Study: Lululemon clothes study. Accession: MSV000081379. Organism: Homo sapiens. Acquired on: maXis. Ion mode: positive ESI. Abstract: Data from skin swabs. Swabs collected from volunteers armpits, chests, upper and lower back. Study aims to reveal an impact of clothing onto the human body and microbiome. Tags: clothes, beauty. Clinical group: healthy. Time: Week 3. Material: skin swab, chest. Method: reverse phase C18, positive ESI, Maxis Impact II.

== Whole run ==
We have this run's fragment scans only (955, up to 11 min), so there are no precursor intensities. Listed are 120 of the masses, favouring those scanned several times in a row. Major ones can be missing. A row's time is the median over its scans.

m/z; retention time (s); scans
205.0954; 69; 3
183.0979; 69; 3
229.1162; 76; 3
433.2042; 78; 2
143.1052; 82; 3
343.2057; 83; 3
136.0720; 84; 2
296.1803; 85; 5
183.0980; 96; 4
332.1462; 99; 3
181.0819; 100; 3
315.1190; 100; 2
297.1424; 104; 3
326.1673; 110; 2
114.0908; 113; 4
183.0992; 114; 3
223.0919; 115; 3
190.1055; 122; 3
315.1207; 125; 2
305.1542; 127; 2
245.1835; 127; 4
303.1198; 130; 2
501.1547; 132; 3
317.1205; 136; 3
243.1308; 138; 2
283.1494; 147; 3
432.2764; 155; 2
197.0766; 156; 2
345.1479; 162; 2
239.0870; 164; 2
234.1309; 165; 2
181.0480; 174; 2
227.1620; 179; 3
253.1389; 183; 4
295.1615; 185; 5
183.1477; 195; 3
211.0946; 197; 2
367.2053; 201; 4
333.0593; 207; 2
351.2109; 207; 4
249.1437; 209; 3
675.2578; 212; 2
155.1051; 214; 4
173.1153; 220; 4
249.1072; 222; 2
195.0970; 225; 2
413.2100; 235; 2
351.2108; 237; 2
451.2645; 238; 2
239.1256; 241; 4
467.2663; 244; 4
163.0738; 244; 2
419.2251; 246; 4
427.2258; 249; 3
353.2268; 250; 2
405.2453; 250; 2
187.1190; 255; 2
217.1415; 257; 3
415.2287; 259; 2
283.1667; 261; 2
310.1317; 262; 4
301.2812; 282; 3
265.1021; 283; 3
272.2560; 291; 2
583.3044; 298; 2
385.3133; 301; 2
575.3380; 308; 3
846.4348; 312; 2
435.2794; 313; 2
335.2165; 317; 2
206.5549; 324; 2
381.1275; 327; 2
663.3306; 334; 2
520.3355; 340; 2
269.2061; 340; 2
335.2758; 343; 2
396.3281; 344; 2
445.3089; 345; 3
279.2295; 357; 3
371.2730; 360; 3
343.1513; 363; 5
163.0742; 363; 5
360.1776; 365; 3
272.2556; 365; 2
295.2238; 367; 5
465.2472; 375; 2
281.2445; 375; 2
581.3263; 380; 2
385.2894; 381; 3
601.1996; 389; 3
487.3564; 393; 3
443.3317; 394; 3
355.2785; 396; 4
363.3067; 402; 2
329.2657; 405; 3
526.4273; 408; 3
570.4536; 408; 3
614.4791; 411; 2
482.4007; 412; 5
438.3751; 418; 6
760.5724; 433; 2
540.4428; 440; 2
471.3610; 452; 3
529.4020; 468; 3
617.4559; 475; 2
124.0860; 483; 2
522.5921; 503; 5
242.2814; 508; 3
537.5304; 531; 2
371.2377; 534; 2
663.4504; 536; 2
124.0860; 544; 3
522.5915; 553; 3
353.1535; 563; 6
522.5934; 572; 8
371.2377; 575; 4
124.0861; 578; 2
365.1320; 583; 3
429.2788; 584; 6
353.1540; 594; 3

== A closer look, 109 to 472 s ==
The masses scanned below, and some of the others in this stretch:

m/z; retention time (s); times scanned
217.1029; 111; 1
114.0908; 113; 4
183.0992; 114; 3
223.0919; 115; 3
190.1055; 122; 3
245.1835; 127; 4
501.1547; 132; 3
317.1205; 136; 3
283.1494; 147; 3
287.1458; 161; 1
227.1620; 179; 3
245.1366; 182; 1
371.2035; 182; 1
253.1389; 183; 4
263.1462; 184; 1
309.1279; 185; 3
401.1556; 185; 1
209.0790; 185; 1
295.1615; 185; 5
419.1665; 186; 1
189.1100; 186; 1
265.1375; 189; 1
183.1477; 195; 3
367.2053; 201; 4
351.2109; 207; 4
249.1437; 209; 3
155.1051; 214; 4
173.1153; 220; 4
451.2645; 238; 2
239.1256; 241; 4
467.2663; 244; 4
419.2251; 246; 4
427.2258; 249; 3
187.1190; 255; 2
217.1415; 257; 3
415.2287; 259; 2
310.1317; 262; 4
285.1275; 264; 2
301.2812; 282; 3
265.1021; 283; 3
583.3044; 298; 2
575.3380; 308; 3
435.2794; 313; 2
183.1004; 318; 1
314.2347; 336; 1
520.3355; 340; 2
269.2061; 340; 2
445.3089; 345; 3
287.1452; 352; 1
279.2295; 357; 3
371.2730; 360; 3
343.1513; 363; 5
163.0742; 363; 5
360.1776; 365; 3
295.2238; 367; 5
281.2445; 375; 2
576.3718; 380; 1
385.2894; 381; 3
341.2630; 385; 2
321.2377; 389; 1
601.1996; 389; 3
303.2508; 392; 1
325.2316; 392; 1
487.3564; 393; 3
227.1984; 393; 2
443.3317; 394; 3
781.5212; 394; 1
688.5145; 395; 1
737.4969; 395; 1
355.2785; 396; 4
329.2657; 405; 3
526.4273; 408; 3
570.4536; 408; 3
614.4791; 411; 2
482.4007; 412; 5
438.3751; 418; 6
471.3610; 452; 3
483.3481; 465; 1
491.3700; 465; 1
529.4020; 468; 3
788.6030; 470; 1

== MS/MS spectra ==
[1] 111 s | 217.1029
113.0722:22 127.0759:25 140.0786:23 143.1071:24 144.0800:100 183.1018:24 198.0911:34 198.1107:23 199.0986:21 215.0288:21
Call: Low-mass fragments fit 113.0722 C5H9N2O+. No confident formula. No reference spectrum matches.

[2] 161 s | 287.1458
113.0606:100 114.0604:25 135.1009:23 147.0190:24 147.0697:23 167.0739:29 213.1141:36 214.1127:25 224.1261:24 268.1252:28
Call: Low-mass fragments fit 135.1009 C6H15O3+. No confident formula. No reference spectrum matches.

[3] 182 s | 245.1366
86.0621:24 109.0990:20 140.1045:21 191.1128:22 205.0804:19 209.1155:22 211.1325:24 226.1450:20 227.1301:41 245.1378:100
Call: The ion is C12H21O5+. A better scan would help confirm this.

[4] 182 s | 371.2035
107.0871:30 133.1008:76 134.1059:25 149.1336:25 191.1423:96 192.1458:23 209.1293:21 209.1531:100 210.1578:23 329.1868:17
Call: Best ion formula, uncertain: C19H31O7+.
Peak formulas, by exact mass:
- 209.1531 C13H21O2+
- 191.1423 C13H19O+
- 149.1336 C11H17+
- 133.1008 C10H13+
- 107.0871 C8H11+

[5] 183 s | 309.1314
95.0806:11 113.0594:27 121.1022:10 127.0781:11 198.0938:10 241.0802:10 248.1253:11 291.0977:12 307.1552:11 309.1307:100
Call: Best ion formula, uncertain: C14H22NaO6+. The call may need more than this one scan.

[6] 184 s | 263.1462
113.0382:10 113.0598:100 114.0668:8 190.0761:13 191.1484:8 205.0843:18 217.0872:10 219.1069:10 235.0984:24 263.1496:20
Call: Probably MG 9:1;O2, C12H22O6, as [M+H]+. A better scan would help confirm this.
Peak formulas, by exact mass:
- 263.1496 C12H23O6+ (precursor)
- 113.0598 C6H9O2+
- 113.0382 C9H5+

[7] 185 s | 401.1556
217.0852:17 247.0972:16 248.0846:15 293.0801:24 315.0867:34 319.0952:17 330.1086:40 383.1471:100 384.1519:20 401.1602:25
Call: Best ion formula, uncertain: C22H25O7+. A better scan would help confirm this.
Peak formulas, by exact mass:
- 401.1602 C22H25O7+ (precursor)
- 383.1471 C22H23O6+
- 319.0952 C20H15O4+
- 315.0867 C17H15O6+
- 247.0972 C14H15O4+
- 217.0852 C13H13O3+

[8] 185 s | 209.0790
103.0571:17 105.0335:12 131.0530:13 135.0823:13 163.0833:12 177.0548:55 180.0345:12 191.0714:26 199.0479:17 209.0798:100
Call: Best ion formula, uncertain: C11H13O4+.

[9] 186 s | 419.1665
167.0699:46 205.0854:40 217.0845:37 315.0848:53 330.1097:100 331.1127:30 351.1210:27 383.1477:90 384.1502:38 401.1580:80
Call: [M+H]+ of C22H26O8; probably syringaresinol, COc1cc(C2OCC3C(c4cc(OC)c(O)c(OC)c4)OCC23)cc(OC)c1O or a near isomer.
Peak formulas, by exact mass:
- 401.1580 C22H25O7+
- 383.1477 C22H23O6+
- 351.1210 C21H19O5+
- 315.0848 C17H15O6+
- 217.0845 C13H13O3+
- 205.0854 C12H13O3+
- 167.0699 C9H11O3+
Chance of each structure for C22H26O8 [M+H]+:
- syringaresinol, COc1cc(C2OCC3C(c4cc(OC)c(O)c(OC)c4)OCC23)cc(OC)c1O (0.50)
- none of these (0.50)

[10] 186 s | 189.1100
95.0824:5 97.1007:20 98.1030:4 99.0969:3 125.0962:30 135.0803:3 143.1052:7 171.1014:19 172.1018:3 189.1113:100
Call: C9H17O4+; most likely C9H16O4 as [M+H]+. No structure assigned. A better scan would help confirm this.
Peak formulas, by exact mass:
- 189.1113 C9H17O4+ (precursor)
- 171.1014 C9H15O3+
- 143.1052 C8H15O2+
- 135.0803 C9H11O+
- 125.0962 C8H13O+
- 97.1007 C7H13+
Chance of each structure for C9H16O4 [M+H]+:
- Azelaic acid, O=C(O)CCCCCCCC(=O)O (0.33)
- none of these (0.67)

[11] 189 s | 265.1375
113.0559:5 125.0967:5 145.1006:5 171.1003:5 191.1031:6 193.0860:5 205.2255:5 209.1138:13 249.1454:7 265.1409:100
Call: Tentative formulas, best first: C10H21N2O6+ 0.23. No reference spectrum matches.

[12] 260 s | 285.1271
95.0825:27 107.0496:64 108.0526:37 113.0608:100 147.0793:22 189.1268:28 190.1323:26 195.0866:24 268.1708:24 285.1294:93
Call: Tentative formulas, best first: C13H21N2O3S+ 0.30. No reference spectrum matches.

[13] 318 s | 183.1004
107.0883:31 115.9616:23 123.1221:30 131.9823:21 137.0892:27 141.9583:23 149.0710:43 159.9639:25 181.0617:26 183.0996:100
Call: Best ion formula, uncertain: C10H15O3+. May be an in-source fragment. Some main peaks are unassigned, so the spectrum may be mixed.

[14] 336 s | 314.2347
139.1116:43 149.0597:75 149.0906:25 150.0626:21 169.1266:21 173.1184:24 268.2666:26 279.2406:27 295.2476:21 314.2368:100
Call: No confident formula. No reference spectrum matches.

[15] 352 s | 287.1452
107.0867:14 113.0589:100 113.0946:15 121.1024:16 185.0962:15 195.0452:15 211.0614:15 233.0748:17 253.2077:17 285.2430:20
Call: Low-mass fragments fit 121.1024 C9H13+, 107.0867 C8H11+. No confident formula. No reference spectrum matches.

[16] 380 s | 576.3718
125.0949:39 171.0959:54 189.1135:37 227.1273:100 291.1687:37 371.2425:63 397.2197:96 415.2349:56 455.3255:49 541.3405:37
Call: Best ion formula, uncertain: C29H54NO10+. This ion alone may not settle the call.
Peak formulas, by exact mass:
- 541.3405 C29H49O9+
- 455.3255 C22H47O9+
- 415.2349 C21H35O8+
- 371.2425 C20H35O6+
- 227.1273 C12H19O4+
- 189.1135 C9H17O4+
- 125.0949 C8H13O+

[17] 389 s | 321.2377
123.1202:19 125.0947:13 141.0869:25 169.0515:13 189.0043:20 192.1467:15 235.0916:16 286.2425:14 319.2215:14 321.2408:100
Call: Best ion formula, uncertain: C18H34NaO3+. This ion alone may not settle the call.

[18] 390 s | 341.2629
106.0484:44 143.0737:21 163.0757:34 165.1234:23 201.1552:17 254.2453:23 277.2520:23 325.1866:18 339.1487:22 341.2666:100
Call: Best ion formula, uncertain: C18H38NaO4+. This ion alone may not settle the call.

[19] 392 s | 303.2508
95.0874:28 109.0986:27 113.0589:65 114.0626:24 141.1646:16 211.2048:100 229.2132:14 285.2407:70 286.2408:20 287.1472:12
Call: Probably MG 14:0, C17H34O4, as [M+H]+.
Peak formulas, by exact mass:
- 285.2407 C17H33O3+
- 211.2048 C14H27O+
- 141.1646 C10H21+
- 113.0589 C6H9O2+
- 95.0874 C7H11+

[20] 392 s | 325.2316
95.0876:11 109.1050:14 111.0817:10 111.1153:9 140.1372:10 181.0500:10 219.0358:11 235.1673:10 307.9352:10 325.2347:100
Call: Appears at about the same time as scan 19, and together they fit one molecule, C17H34O4, as [M+H]+ there and [M+Na]+ here. The ion is then C17H34NaO4+.

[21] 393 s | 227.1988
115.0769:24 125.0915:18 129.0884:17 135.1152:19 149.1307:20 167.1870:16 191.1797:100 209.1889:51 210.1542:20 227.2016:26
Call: Best ion formula, uncertain: C14H27O2+.
Peak formulas, by exact mass:
- 227.2016 C14H27O2+ (precursor)
- 209.1889 C14H25O+
- 191.1797 C14H23+
- 149.1307 C11H17+
- 115.0769 C6H11O2+
Chance of each structure for C14H26O2 [M+H]+:
- delta-Tetradecalactone, CCCCCCCCCC1CCCC(=O)O1 (0.25)
- none of these (0.75)

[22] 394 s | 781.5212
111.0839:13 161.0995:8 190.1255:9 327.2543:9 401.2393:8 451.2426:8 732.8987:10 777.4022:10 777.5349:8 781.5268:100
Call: Best ion formula, uncertain: C38H78NaO14+. This ion alone may not settle the call.

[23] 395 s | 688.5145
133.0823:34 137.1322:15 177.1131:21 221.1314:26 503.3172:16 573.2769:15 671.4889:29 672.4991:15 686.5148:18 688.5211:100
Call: Best ion formula, uncertain: C34H74NO12+. A better scan would help confirm this.

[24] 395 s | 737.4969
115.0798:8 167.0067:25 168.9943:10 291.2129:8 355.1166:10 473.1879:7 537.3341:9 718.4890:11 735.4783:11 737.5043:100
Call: Best ion formula, uncertain: C36H74NaO13+. This ion alone may not settle the call.

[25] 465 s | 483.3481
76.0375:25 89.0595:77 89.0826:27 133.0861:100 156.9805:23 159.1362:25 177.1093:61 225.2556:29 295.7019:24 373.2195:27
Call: Best ion formula, uncertain: C24H51O9+. The call may need more than this one scan. Some main peaks are unassigned, so the spectrum may be mixed.

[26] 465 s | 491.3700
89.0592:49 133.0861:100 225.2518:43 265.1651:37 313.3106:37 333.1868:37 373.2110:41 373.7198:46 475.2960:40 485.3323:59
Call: Low-mass fragments fit 89.0592 C4H9O2+. No confident formula. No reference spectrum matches.

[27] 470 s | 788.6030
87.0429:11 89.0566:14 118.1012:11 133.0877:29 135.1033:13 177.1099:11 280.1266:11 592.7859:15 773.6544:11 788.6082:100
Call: Low-mass fragments fit 87.0429 C4H7O2+. No confident formula. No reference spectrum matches.

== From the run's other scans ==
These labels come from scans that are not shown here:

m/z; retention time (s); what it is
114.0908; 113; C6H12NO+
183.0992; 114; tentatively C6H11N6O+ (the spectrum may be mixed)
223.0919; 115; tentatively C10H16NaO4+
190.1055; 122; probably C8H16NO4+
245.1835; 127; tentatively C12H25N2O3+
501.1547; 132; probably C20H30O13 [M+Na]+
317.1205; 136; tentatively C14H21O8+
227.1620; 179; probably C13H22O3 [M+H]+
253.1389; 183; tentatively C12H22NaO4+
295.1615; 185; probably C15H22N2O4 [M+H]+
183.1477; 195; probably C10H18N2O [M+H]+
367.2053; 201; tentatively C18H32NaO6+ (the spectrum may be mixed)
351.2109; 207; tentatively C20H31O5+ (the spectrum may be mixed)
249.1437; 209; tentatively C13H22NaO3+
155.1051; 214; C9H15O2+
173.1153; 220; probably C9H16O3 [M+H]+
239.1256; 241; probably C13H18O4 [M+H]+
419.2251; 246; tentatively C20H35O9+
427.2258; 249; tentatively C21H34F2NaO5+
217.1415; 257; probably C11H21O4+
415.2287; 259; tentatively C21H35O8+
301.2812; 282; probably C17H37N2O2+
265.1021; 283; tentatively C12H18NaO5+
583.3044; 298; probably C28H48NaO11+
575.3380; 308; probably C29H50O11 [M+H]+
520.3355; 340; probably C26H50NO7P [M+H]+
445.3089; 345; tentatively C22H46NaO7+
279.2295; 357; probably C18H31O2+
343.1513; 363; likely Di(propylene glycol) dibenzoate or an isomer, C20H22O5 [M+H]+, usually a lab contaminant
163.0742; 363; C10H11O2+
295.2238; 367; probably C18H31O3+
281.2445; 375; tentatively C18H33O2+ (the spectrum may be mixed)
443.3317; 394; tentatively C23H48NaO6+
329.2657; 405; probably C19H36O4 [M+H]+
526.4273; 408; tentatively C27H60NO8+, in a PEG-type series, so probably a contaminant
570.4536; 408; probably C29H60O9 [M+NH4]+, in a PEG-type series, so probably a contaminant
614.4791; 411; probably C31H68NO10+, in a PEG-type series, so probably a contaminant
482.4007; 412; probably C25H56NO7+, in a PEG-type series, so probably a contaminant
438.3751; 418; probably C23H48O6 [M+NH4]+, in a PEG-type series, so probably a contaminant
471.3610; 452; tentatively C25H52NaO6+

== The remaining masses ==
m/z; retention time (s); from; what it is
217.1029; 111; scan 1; unknown
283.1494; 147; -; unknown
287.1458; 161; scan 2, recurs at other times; unknown (perhaps background, or a peak's tail)
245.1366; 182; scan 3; probably C12H21O5+
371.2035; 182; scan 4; tentatively C19H31O7+
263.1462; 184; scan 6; likely MG 9:1;O2, C12H22O6 [M+H]+
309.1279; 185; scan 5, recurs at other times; tentatively C14H22NaO6+ (perhaps background, or a peak's tail)
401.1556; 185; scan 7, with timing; probably [M+H-H2O]+ of the molecule that gives 419.1665 (likely syringaresinol or an isomer)
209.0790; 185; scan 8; tentatively C11H13O4+
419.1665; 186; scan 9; likely syringaresinol or an isomer, C22H26O8 [M+H]+
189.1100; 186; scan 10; probably C9H16O4 [M+H]+
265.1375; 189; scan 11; unknown
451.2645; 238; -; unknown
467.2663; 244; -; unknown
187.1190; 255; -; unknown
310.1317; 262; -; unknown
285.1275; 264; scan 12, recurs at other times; unknown (perhaps background, or a peak's tail)
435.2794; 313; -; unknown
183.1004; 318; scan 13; tentatively C10H15O3+ (the spectrum may be mixed)
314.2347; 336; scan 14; unknown
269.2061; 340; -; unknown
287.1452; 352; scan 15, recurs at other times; unknown (perhaps background, or a peak's tail)
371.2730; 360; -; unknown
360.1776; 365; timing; probably [M+NH4]+ of the molecule that gives 343.1513 (likely Di(propylene glycol) dibenzoate or an isomer), usually a lab contaminant
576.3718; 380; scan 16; tentatively C29H54NO10+
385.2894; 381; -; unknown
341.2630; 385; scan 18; tentatively C18H38NaO4+
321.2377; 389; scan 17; tentatively C18H34NaO3+
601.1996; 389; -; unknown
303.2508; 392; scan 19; likely MG 14:0, C17H34O4 [M+H]+
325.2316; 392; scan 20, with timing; probably [M+Na]+ of the molecule that gives 303.2508 (likely MG 14:0)
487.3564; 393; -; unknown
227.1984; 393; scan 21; tentatively C14H27O2+
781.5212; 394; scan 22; tentatively C38H78NaO14+
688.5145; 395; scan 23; tentatively C34H74NO12+
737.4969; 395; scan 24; tentatively C36H74NaO13+
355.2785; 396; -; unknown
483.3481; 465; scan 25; tentatively C24H51O9+ (the spectrum may be mixed)
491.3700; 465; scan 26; unknown
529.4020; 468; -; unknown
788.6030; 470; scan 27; unknown

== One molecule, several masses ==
- At 186 s, 2 masses probably come from one molecule, likely syringaresinol or an isomer (C22H26O8): 419.1665 [M+H]+ and 401.1556 [M+H-H2O]+.
- At 363 s, 2 masses probably come from one molecule, likely Di(propylene glycol) dibenzoate or an isomer (C20H22O5), usually a lab contaminant: 343.1513 [M+H]+ and 360.1776 [M+NH4]+.
- At 392 s, 2 masses probably come from one molecule, likely MG 14:0 (C17H34O4): 303.2508 [M+H]+ and 325.2316 [M+Na]+.